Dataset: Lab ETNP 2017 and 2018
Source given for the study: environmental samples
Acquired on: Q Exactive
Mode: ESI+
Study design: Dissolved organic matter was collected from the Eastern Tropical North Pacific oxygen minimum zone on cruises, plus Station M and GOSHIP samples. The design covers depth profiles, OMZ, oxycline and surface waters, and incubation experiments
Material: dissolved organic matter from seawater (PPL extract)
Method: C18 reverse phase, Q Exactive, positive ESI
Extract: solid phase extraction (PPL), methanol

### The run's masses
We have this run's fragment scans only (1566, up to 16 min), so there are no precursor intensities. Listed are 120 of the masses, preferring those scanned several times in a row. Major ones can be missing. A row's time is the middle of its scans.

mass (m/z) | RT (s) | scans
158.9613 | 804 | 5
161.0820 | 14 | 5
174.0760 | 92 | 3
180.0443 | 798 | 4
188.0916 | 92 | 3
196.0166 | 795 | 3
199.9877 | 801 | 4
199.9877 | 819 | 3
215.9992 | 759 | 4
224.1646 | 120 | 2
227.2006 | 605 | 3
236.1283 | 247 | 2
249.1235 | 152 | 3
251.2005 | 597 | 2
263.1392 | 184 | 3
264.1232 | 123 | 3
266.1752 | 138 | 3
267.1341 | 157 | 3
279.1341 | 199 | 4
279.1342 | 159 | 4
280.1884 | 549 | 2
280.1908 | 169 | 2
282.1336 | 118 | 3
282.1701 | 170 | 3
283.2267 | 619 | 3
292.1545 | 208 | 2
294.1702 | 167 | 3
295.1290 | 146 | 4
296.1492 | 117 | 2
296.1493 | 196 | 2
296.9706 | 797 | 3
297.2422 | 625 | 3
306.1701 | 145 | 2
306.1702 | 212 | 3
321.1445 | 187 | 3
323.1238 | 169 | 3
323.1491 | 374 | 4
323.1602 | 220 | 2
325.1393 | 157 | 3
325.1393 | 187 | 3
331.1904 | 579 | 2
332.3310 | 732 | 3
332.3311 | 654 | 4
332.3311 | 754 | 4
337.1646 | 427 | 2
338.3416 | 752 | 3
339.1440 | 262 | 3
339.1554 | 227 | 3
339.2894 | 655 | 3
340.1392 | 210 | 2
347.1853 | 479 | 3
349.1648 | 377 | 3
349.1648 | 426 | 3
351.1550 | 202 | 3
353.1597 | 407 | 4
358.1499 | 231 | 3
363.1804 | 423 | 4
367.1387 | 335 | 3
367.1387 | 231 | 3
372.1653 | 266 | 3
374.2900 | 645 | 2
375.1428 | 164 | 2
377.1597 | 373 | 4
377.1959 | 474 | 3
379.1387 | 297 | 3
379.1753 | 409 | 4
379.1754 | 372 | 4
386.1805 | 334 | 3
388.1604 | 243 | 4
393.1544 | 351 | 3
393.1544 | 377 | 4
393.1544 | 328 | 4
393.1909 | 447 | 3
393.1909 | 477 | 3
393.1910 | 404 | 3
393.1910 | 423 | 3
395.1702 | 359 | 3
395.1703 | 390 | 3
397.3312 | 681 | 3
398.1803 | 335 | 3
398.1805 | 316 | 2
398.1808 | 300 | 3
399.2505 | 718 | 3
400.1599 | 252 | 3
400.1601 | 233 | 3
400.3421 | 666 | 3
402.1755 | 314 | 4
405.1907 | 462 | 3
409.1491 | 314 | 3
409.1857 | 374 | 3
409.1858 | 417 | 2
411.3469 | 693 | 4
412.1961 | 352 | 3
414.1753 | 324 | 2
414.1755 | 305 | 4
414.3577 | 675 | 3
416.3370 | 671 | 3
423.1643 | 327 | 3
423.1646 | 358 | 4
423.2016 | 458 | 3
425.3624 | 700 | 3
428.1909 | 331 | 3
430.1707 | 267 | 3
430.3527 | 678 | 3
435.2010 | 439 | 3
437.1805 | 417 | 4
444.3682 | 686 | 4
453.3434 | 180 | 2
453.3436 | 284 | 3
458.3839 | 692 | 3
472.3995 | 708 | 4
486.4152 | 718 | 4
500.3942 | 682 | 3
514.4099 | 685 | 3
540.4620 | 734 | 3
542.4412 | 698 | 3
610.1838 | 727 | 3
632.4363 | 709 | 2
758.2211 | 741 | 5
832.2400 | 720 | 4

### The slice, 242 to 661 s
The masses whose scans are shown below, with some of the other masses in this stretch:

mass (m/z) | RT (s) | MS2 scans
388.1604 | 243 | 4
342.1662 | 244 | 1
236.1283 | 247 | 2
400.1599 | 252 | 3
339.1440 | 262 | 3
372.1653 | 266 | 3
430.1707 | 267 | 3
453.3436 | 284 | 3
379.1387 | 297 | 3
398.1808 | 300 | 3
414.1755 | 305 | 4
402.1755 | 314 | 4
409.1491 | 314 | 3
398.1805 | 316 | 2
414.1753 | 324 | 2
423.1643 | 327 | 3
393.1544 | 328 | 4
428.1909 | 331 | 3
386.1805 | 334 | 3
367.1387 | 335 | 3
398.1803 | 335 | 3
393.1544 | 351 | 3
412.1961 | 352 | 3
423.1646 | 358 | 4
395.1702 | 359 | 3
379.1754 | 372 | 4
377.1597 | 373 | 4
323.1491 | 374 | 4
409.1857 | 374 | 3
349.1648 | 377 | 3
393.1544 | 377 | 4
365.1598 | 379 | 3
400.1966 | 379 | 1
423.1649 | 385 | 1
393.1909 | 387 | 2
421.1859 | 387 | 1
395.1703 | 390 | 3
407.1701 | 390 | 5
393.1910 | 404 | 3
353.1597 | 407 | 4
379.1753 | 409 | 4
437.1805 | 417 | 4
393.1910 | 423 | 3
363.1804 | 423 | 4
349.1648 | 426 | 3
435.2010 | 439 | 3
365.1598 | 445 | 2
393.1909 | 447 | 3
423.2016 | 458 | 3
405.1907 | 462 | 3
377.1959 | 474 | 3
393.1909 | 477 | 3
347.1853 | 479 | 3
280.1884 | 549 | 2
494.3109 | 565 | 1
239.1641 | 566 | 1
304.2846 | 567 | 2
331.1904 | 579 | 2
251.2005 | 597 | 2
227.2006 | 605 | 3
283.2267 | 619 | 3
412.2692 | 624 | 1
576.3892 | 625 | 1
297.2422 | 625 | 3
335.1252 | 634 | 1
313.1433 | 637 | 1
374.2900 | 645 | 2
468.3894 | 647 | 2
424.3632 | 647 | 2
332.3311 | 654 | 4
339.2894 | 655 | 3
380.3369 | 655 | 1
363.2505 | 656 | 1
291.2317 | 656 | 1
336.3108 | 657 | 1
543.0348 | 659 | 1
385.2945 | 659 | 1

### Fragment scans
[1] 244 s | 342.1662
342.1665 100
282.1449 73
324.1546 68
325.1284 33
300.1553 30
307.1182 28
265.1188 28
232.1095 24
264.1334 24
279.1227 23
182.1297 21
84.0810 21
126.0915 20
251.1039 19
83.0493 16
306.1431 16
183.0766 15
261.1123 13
Ion C15H24N3O6+, likely [M+H]+ of C15H23N3O6; structure open. Likely class: Carboxylic acids and derivatives.
Peak assignments:
- 83.0493 C5H7O+
- 84.0810 C5H10N+
- 126.0915 C7H12NO+
- 182.1297 C9H16N3O+
- 183.0766 C8H11N2O3+
- 232.1095 C14H16O3+•
- 265.1188 C13H17N2O4+
- 282.1449 C13H20N3O4+
- 300.1553 C13H22N3O5+
- 324.1546 C15H22N3O5+
- 342.1665 C15H24N3O6+ (precursor)

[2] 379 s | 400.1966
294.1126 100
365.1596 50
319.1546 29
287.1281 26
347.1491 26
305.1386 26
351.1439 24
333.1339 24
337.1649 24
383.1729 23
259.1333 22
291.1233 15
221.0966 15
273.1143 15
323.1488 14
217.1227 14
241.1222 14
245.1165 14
Ion C19H30NO8+, likely [M+NH4]+ of C19H26O8; structure open.
Peak assignments:
- 217.1227 C14H17O2+
- 221.0966 C16H13O+
- 241.1222 C16H17O2+
- 259.1333 C16H19O3+
- 287.1281 C17H19O4+
- 291.1233 C16H19O5+
- 305.1386 C17H21O5+
- 319.1546 C18H23O5+
- 323.1488 C17H23O6+
- 333.1339 C18H21O6+
- 337.1649 C18H25O6+
- 347.1491 C19H23O6+
- 351.1439 C18H23O7+
- 365.1596 C19H25O7+

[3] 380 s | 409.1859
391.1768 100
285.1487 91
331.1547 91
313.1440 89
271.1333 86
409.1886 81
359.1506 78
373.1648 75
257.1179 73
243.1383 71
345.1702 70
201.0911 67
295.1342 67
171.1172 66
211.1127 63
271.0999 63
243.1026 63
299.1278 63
Ion C21H29O8+, likely [M+H]+ of C21H28O8; structure open.
Peak assignments:
- 171.1172 C13H15+
- 201.0911 C13H13O2+
- 211.1127 C15H15O+
- 243.1026 C15H15O3+
- 243.1383 C16H19O2+
- 257.1179 C16H17O3+
- 271.1333 C17H19O3+
- 285.1487 C18H21O3+
- 299.1278 C18H19O4+
- 313.1440 C19H21O4+
- 331.1547 C19H23O5+
- 345.1702 C20H25O5+
- 373.1648 C21H25O6+
- 409.1886 C21H29O8+ (precursor)

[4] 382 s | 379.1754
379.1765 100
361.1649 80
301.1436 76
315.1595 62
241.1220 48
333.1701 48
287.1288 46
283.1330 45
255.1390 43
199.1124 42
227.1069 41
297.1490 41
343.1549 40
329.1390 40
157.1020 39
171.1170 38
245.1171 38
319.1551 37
Ion C20H27O7+, likely [M+H]+ of C20H26O7; structure open.
Peak assignments:
- 157.1020 C12H13+
- 171.1170 C13H15+
- 199.1124 C14H15O+
- 227.1069 C15H15O2+
- 241.1220 C16H17O2+
- 245.1171 C15H17O3+
- 255.1390 C17H19O2+
- 283.1330 C18H19O3+
- 287.1288 C17H19O4+
- 297.1490 C19H21O3+
- 301.1436 C18H21O4+
- 315.1595 C19H23O4+
- 319.1551 C18H23O5+
- 329.1390 C19H21O5+
- 333.1701 C19H25O5+
- 343.1549 C20H23O5+
- 361.1649 C20H25O6+
- 379.1765 C20H27O7+ (precursor)

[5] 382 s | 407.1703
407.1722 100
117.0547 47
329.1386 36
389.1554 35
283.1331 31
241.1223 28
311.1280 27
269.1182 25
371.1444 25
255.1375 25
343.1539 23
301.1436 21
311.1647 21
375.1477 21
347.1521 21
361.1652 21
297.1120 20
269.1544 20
Ion C21H27O8+, likely [M+H]+ of C21H26O8; structure open.
Peak assignments:
- 117.0547 C5H9O3+
- 241.1223 C16H17O2+
- 255.1375 C17H19O2+
- 269.1182 C17H17O3+
- 269.1544 C18H21O2+
- 283.1331 C18H19O3+
- 297.1120 C18H17O4+
- 301.1436 C18H21O4+
- 311.1280 C19H19O4+
- 311.1647 C20H23O3+
- 329.1386 C19H21O5+
- 343.1539 C20H23O5+
- 361.1652 C20H25O6+
- 407.1722 C21H27O8+ (precursor)

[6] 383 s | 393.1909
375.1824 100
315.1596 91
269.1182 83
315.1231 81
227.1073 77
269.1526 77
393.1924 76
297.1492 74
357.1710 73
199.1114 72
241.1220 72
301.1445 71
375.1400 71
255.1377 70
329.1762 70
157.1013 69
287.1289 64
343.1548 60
Ion C21H29O7+, likely [M+H]+ of C21H28O7; structure open.
Peak assignments:
- 157.1013 C12H13+
- 199.1114 C14H15O+
- 227.1073 C15H15O2+
- 241.1220 C16H17O2+
- 255.1377 C17H19O2+
- 297.1492 C19H21O3+
- 301.1445 C18H21O4+
- 315.1231 C18H19O5+
- 315.1596 C19H23O4+
- 343.1548 C20H23O5+
- 393.1924 C21H29O7+ (precursor)

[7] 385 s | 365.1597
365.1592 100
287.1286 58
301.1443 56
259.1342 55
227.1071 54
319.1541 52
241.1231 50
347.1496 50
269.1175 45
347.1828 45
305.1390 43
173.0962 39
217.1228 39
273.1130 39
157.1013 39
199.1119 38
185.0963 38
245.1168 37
Ion C19H25O7+, likely [M+H]+ of C19H24O7; structure open.
Peak assignments:
- 157.1013 C12H13+
- 173.0962 C12H13O+
- 185.0963 C13H13O+
- 199.1119 C14H15O+
- 217.1228 C14H17O2+
- 227.1071 C15H15O2+
- 241.1231 C16H17O2+
- 245.1168 C15H17O3+
- 269.1175 C17H17O3+
- 273.1130 C16H17O4+
- 287.1286 C17H19O4+
- 301.1443 C18H21O4+
- 305.1390 C17H21O5+
- 319.1541 C18H23O5+
- 347.1496 C19H23O6+
- 365.1592 C19H25O7+ (precursor)

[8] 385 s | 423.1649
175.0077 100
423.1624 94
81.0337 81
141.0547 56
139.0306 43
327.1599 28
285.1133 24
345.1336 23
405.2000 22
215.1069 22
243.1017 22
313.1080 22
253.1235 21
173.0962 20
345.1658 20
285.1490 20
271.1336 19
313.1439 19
Ion C21H27O9+, likely [M+H]+ of C21H26O9; structure open.
Peak assignments:
- 81.0337 C5H5O+
- 141.0547 C7H9O3+
- 173.0962 C12H13O+
- 215.1069 C14H15O2+
- 243.1017 C15H15O3+
- 271.1336 C17H19O3+
- 285.1490 C18H21O3+
- 313.1080 C18H17O5+
- 313.1439 C19H21O4+
- 327.1599 C20H23O4+
- 345.1336 C19H21O6+
- 423.1624 C21H27O9+ (precursor)

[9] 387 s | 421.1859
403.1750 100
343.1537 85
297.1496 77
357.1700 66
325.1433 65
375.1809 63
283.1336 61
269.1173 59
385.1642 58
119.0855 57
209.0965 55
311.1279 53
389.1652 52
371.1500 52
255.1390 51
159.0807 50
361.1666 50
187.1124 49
Ion C22H29O8+, likely [M+H]+ of C22H28O8; structure open.
Peak assignments:
- 119.0855 C9H11+
- 159.0807 C11H11O+
- 187.1124 C13H15O+
- 209.0965 C15H13O+
- 255.1390 C17H19O2+
- 269.1173 C17H17O3+
- 283.1336 C18H19O3+
- 297.1496 C19H21O3+
- 311.1279 C19H19O4+
- 325.1433 C20H21O4+
- 343.1537 C20H23O5+
- 357.1700 C21H25O5+
- 371.1500 C21H23O6+
- 375.1809 C21H27O6+
- 385.1642 C22H25O6+
- 403.1750 C22H27O7+

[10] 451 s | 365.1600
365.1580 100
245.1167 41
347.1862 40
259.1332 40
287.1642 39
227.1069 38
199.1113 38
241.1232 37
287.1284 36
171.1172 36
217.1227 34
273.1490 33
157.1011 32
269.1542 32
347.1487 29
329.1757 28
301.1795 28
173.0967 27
Ion C19H25O7+, likely [M+H]+ of C19H24O7; structure open.
Peak assignments:
- 157.1011 C12H13+
- 171.1172 C13H15+
- 173.0967 C12H13O+
- 199.1113 C14H15O+
- 217.1227 C14H17O2+
- 227.1069 C15H15O2+
- 241.1232 C16H17O2+
- 245.1167 C15H17O3+
- 259.1332 C16H19O3+
- 269.1542 C18H21O2+
- 273.1490 C17H21O3+
- 287.1284 C17H19O4+
- 287.1642 C18H23O3+
- 347.1487 C19H23O6+
- 365.1580 C19H25O7+ (precursor)

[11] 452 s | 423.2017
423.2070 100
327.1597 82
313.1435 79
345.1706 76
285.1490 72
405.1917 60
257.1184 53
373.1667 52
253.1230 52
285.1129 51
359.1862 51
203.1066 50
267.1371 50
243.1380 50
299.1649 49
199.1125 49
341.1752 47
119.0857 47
Ion C22H31O8+, likely [M+H]+ of C22H30O8; structure open.
Peak assignments:
- 119.0857 C9H11+
- 199.1125 C14H15O+
- 203.1066 C13H15O2+
- 243.1380 C16H19O2+
- 285.1490 C18H21O3+
- 299.1649 C19H23O3+
- 313.1435 C19H21O4+
- 327.1597 C20H23O4+
- 341.1752 C21H25O4+
- 345.1706 C20H25O5+
- 359.1862 C21H27O5+
- 405.1917 C22H29O7+

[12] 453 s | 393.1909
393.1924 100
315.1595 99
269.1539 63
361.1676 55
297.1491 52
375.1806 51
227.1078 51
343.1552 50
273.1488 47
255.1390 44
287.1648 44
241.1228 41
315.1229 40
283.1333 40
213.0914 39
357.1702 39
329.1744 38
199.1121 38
Ion C21H29O7+, likely [M+H]+ of C21H28O7; structure open.
Peak assignments:
- 199.1121 C14H15O+
- 213.0914 C14H13O2+
- 241.1228 C16H17O2+
- 255.1390 C17H19O2+
- 269.1539 C18H21O2+
- 273.1488 C17H21O3+
- 283.1333 C18H19O3+
- 287.1648 C18H23O3+
- 297.1491 C19H21O3+
- 315.1229 C18H19O5+
- 315.1595 C19H23O4+
- 329.1744 C20H25O4+
- 357.1702 C21H25O5+
- 375.1806 C21H27O6+
- 393.1924 C21H29O7+ (precursor)

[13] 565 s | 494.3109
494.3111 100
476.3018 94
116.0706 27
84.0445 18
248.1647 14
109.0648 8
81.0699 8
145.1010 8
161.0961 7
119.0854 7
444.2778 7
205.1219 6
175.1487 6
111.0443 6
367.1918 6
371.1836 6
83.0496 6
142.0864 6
The ion is C27H44NO7+.
Peak assignments:
- 81.0699 C6H9+
- 83.0496 C5H7O+
- 84.0445 C4H6NO+
- 109.0648 C7H9O+
- 111.0443 C6H7O2+
- 116.0706 C5H10NO2+
- 119.0854 C9H11+
- 142.0864 C7H12NO2+
- 145.1010 C11H13+
- 161.0961 C11H13O+
- 175.1487 C13H19+
- 205.1219 C13H17O2+
- 248.1647 C15H22NO2+
- 476.3018 C27H42NO6+
- 494.3111 C27H44NO7+ (precursor)

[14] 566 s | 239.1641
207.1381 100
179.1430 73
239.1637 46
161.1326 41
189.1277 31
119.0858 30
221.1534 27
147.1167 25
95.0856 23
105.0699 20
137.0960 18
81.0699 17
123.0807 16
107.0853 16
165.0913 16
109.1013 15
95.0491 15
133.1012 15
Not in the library, but it fragments like Methyl jasmonate (CCC=CCC1C(=O)CCC1CC(=O)OC) offset by +14.0157 = +CH2. Formula C14H22O3, [M+H]+. Reads as one more CH2 (methylated form or homolog). The link is tentative.
Peak assignments:
- 81.0699 C6H9+
- 95.0491 C6H7O+
- 95.0856 C7H11+
- 105.0699 C8H9+
- 107.0853 C8H11+
- 109.1013 C8H13+
- 119.0858 C9H11+
- 123.0807 C8H11O+
- 133.1012 C10H13+
- 137.0960 C9H13O+
- 147.1167 C11H15+
- 161.1326 C12H17+
- 165.0913 C10H13O2+
- 179.1430 C12H19O+
- 189.1277 C13H17O+
- 207.1381 C13H19O2+
- 221.1534 C14H21O2+
- 239.1637 C14H23O3+ (precursor)

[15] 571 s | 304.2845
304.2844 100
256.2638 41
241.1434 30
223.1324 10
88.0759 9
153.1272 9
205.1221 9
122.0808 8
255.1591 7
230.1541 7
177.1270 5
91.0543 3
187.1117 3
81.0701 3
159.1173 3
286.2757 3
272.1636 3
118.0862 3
The ion is C17H38NO3+.
Peak assignments:
- 81.0701 C6H9+
- 88.0759 C4H10NO+
- 91.0543 C7H7+
- 118.0862 C5H12NO2+
- 122.0808 C4H12NO3+
- 153.1272 C10H17O+
- 256.2638 C16H34NO+
- 304.2844 C17H38NO3+ (precursor)
Structure candidates for C17H37NO3 [M+H]+, most likely first:
- N,N-bis(2-hydroxyethyl)tridecan-1-amine oxide, CCCCCCCCCCCCC[N+]([O-])(CCO)CCO, p=0.39
- something else, p=0.61

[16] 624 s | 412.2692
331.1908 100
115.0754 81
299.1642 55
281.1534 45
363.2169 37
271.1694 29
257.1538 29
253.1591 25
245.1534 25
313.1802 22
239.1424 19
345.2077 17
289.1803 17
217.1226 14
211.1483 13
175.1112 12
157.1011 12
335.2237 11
Ion C22H38NO6+, likely [M+NH4]+ of C22H34O6; structure open.
Peak assignments:
- 115.0754 C6H11O2+
- 157.1011 C12H13+
- 175.1112 C12H15O+
- 211.1483 C16H19+
- 217.1226 C14H17O2+
- 281.1534 C19H21O2+
- 299.1642 C19H23O3+
- 313.1802 C20H25O3+
- 331.1908 C20H27O4+
- 363.2169 C21H31O5+

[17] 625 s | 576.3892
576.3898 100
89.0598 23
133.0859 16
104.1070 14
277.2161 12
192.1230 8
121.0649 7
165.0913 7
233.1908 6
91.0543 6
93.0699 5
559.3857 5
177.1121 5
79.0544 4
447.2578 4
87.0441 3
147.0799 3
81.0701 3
The ion is C33H54NO7+.
Peak assignments:
- 79.0544 C6H7+
- 81.0701 C6H9+
- 87.0441 C4H7O2+
- 91.0543 C7H7+
- 93.0699 C7H9+
- 104.1070 C5H14NO+
- 121.0649 C8H9O+
- 147.0799 C10H11O+
- 165.0913 C10H13O2+
- 192.1230 C8H18NO4+
- 233.1908 C16H25O+
- 277.2161 C18H29O2+
- 559.3857 C33H53NO6+•
- 576.3898 C33H54NO7+ (precursor)

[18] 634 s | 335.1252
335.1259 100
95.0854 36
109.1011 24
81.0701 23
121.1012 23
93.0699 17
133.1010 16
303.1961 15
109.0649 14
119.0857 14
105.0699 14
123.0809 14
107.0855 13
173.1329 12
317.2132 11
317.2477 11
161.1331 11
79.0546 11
[M+Na]+ of C19H20O4; probably Benzyl butyl phthalate, CCCCOC(=O)c1ccccc1C(=O)OCc1ccccc1 or a near isomer. Likely class: Benzene and substituted derivatives. This ion alone may not settle the call.
Peak assignments:
- 79.0546 C6H7+
- 81.0701 C6H9+
- 93.0699 C7H9+
- 95.0854 C7H11+
- 105.0699 C8H9+
- 107.0855 C8H11+
- 109.0649 C7H9O+
- 109.1011 C8H13+
- 119.0857 C9H11+
- 121.1012 C9H13+
- 123.0809 C8H11O+
- 133.1010 C10H13+
- 161.1331 C12H17+
- 173.1329 C13H17+
- 335.1259 C19H20NaO4+ (precursor)

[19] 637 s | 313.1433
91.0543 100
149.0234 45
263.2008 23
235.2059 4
Elutes with scan 18, and together they fit one molecule, C19H20O4, as [M+Na]+ there and [M+H]+ here. So this ion is probably C19H21O4+.
Peak assignments:
- 91.0543 C7H7+
- 149.0234 C8H5O3+

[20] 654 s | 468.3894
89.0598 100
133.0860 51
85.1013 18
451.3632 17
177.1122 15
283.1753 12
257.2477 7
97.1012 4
Ion C24H54NO7+, likely [M+NH4]+ of C24H50O7; structure open. Likely class: Organooxygen compounds.
Peak assignments:
- 85.1013 C6H13+
- 97.1012 C7H13+
- 257.2477 C16H33O2+
- 283.1753 C12H27O7+
- 451.3632 C24H51O7+
Structure candidates for C24H50O7 [M+NH4]+, most likely first:
- Hexaethylene glycol monododecyl ether, CCCCCCCCCCCCOCCOCCOCCOCCOCCOCCO, p=0.38
- CCCCCCCCCCC(C)OCCOCCOCCOCCOCCOCCO (in silico), p=0.05
- something else, p=0.57

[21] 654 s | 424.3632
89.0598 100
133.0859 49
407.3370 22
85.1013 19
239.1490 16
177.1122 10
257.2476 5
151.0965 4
[M+NH4]+ of C22H46O6; probably Laureth-5, CCCCCCCCCCCCOCCOCCOCCOCCOCCO or a near isomer. Likely class: Organooxygen compounds.
Peak assignments:
- 85.1013 C6H13+
- 151.0965 C6H15O4+
- 239.1490 C10H23O6+
- 407.3370 C22H47O6+

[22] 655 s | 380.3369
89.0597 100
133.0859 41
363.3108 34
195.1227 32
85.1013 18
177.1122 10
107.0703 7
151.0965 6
[M+NH4]+ of C20H42O5; probably 3,6,9,12-Tetraoxatetracosan-1-ol, CCCCCCCCCCCCOCCOCCOCCOCCO or a near isomer. Likely class: Organooxygen compounds.
Peak assignments:
- 85.1013 C6H13+
- 107.0703 C4H11O3+
- 151.0965 C6H15O4+
- 195.1227 C8H19O5+
- 363.3108 C20H43O5+

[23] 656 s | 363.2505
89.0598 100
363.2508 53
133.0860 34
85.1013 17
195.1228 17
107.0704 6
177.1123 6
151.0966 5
Ion C20H36NaO4+, likely [M+Na]+ of C20H36O4; structure open.
Peak assignments:
- 85.1013 C6H13+
- 107.0704 C4H11O3+
- 151.0966 C6H15O4+
- 363.2508 C20H36NaO4+ (precursor)
Structure candidates for C20H36O4 [M+Na]+, most likely first:
- 1,4-dioxacyclodocosane-5,22-dione, O=C1CCCCCCCCCCCCCCCCC(=O)OCCO1, p=0.07
- something else, p=0.93

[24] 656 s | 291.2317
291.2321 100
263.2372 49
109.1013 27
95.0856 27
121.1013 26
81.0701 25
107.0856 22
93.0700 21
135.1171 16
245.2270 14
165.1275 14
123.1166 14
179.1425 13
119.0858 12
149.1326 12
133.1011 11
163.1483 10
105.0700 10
The ion is C19H31O2+.
Peak assignments:
- 81.0701 C6H9+
- 93.0700 C7H9+
- 95.0856 C7H11+
- 105.0700 C8H9+
- 107.0856 C8H11+
- 109.1013 C8H13+
- 119.0858 C9H11+
- 121.1013 C9H13+
- 123.1166 C9H15+
- 133.1011 C10H13+
- 135.1171 C10H15+
- 149.1326 C11H17+
- 163.1483 C12H19+
- 165.1275 C11H17O+
- 179.1425 C12H19O+
- 245.2270 C18H29+
- 263.2372 C18H31O+
- 291.2321 C19H31O2+ (precursor)

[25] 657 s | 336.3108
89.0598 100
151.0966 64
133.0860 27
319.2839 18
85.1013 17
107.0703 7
[M+NH4]+ of C18H38O4; probably Triethylene Glycol Monododecyl Ether, CCCCCCCCCCCCOCCOCCOCCO or a near isomer. Likely class: Organooxygen compounds.
Peak assignments:
- 85.1013 C6H13+
- 107.0703 C4H11O3+
- 151.0966 C6H15O4+
- 319.2839 C18H39O4+

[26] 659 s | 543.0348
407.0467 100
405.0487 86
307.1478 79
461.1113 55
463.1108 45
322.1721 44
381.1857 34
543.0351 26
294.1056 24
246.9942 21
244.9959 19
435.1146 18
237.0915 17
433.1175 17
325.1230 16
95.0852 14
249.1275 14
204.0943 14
Small ions: 95.0852 C7H11+.

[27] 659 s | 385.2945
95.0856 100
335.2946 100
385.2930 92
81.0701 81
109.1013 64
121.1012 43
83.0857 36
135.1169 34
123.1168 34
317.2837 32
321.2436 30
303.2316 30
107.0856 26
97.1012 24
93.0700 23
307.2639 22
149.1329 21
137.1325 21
Ion C22H41O5+, likely [M+H]+ of C22H40O5; structure open.
Peak assignments:
- 81.0701 C6H9+
- 83.0857 C6H11+
- 93.0700 C7H9+
- 95.0856 C7H11+
- 97.1012 C7H13+
- 107.0856 C8H11+
- 109.1013 C8H13+
- 121.1012 C9H13+
- 123.1168 C9H15+
- 135.1169 C10H15+
- 137.1325 C10H17+
- 149.1329 C11H17+
- 303.2316 C20H31O2+
- 307.2639 C20H35O2+
- 385.2930 C22H41O5+ (precursor)

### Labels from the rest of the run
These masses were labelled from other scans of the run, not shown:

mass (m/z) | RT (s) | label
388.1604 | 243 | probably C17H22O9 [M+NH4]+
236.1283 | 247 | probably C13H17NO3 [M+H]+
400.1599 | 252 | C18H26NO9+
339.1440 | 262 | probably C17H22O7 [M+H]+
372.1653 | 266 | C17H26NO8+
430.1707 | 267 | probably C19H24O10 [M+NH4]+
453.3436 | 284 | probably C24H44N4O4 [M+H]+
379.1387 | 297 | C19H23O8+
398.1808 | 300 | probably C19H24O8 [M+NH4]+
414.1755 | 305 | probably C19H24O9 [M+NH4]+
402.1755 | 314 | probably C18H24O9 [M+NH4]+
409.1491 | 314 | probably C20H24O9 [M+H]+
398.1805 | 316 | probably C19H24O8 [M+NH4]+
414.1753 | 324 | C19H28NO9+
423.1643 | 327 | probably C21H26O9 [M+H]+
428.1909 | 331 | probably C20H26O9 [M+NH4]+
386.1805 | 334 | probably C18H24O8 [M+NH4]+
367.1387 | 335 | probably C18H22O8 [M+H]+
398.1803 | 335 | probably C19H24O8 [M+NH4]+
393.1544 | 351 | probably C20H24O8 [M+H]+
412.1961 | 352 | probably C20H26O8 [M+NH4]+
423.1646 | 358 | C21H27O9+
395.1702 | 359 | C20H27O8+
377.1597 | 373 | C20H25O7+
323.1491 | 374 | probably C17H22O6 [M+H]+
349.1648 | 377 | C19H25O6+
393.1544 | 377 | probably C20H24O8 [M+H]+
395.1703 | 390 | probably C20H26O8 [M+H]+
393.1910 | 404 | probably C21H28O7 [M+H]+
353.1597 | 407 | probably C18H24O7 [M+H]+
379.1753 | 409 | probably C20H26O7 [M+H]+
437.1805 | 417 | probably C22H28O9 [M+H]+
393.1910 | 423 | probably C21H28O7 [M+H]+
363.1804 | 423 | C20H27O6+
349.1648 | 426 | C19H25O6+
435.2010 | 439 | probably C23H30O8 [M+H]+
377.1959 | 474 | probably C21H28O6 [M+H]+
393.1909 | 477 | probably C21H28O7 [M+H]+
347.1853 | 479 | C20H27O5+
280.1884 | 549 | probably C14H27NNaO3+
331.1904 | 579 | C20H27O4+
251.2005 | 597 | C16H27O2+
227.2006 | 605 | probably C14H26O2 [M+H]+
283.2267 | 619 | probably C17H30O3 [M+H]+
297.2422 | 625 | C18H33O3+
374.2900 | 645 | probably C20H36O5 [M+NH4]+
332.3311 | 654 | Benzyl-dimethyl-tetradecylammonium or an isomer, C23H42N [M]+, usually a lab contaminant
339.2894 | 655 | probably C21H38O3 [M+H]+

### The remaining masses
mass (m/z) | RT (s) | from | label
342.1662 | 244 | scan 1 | probably C15H23N3O6 [M+H]+
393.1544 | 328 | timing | probably [M+H-H2O]+ of the molecule that gives 428.1909 (C20H26O9)
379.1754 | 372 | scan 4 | probably C20H26O7 [M+H]+
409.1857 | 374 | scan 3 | probably C21H28O8 [M+H]+
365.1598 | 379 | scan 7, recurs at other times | probably C19H24O7 [M+H]+ (perhaps background, or a peak's tail)
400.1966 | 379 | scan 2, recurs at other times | probably C19H26O8 [M+NH4]+ (perhaps background, or a peak's tail)
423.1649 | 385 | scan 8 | probably C21H26O9 [M+H]+
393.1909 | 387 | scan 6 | probably C21H28O7 [M+H]+
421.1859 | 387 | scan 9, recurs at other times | probably C22H28O8 [M+H]+ (perhaps background, or a peak's tail)
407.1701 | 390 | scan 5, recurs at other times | probably C21H26O8 [M+H]+ (perhaps background, or a peak's tail)
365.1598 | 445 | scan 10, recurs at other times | probably C19H24O7 [M+H]+ (perhaps background, or a peak's tail)
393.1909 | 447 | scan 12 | probably C21H28O7 [M+H]+
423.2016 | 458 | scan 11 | probably C22H30O8 [M+H]+
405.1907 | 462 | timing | probably [M+H-H2O]+ of the molecule that gives 423.2016 (C22H30O8)
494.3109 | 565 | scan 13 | C27H44NO7+
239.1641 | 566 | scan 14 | probably C14H22O3 [M+H]+
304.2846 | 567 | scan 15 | C17H38NO3+
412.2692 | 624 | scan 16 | probably C22H34O6 [M+NH4]+
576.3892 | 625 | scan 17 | C33H54NO7+
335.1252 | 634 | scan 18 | likely Benzyl butyl phthalate or an isomer, C19H20O4 [M+Na]+, usually a lab contaminant
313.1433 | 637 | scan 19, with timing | probably [M+H]+ of the molecule that gives 335.1252 (likely Benzyl butyl phthalate or an isomer), usually a lab contaminant
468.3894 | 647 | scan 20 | probably C24H50O7 [M+NH4]+, in a PEG-type series, so probably a contaminant
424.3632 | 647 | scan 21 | likely Laureth-5 or an isomer, C22H46O6 [M+NH4]+, usually a lab contaminant
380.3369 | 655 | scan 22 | likely 3,6,9,12-Tetraoxatetracosan-1-ol or an isomer, C20H42O5 [M+NH4]+, usually a lab contaminant
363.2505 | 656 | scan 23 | probably C20H36O4 [M+Na]+
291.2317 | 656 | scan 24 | C19H31O2+
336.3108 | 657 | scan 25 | likely Triethylene Glycol Monododecyl Ether or an isomer, C18H38O4 [M+NH4]+, usually a lab contaminant
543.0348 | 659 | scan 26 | unknown
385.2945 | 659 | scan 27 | probably C22H40O5 [M+H]+

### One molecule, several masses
- At 331 s, 2 masses probably come from one molecule, C20H26O9: 428.1909 [M+NH4]+ and 393.1544 [M+H-H2O]+.
- At 458 s, 2 masses probably come from one molecule, C22H30O8: 423.2016 [M+H]+ and 405.1907 [M+H-H2O]+.
- At 634 s, 2 masses probably come from one molecule, likely Benzyl butyl phthalate or an isomer (C19H20O4), usually a lab contaminant: 335.1252 [M+Na]+ and 313.1433 [M+H]+.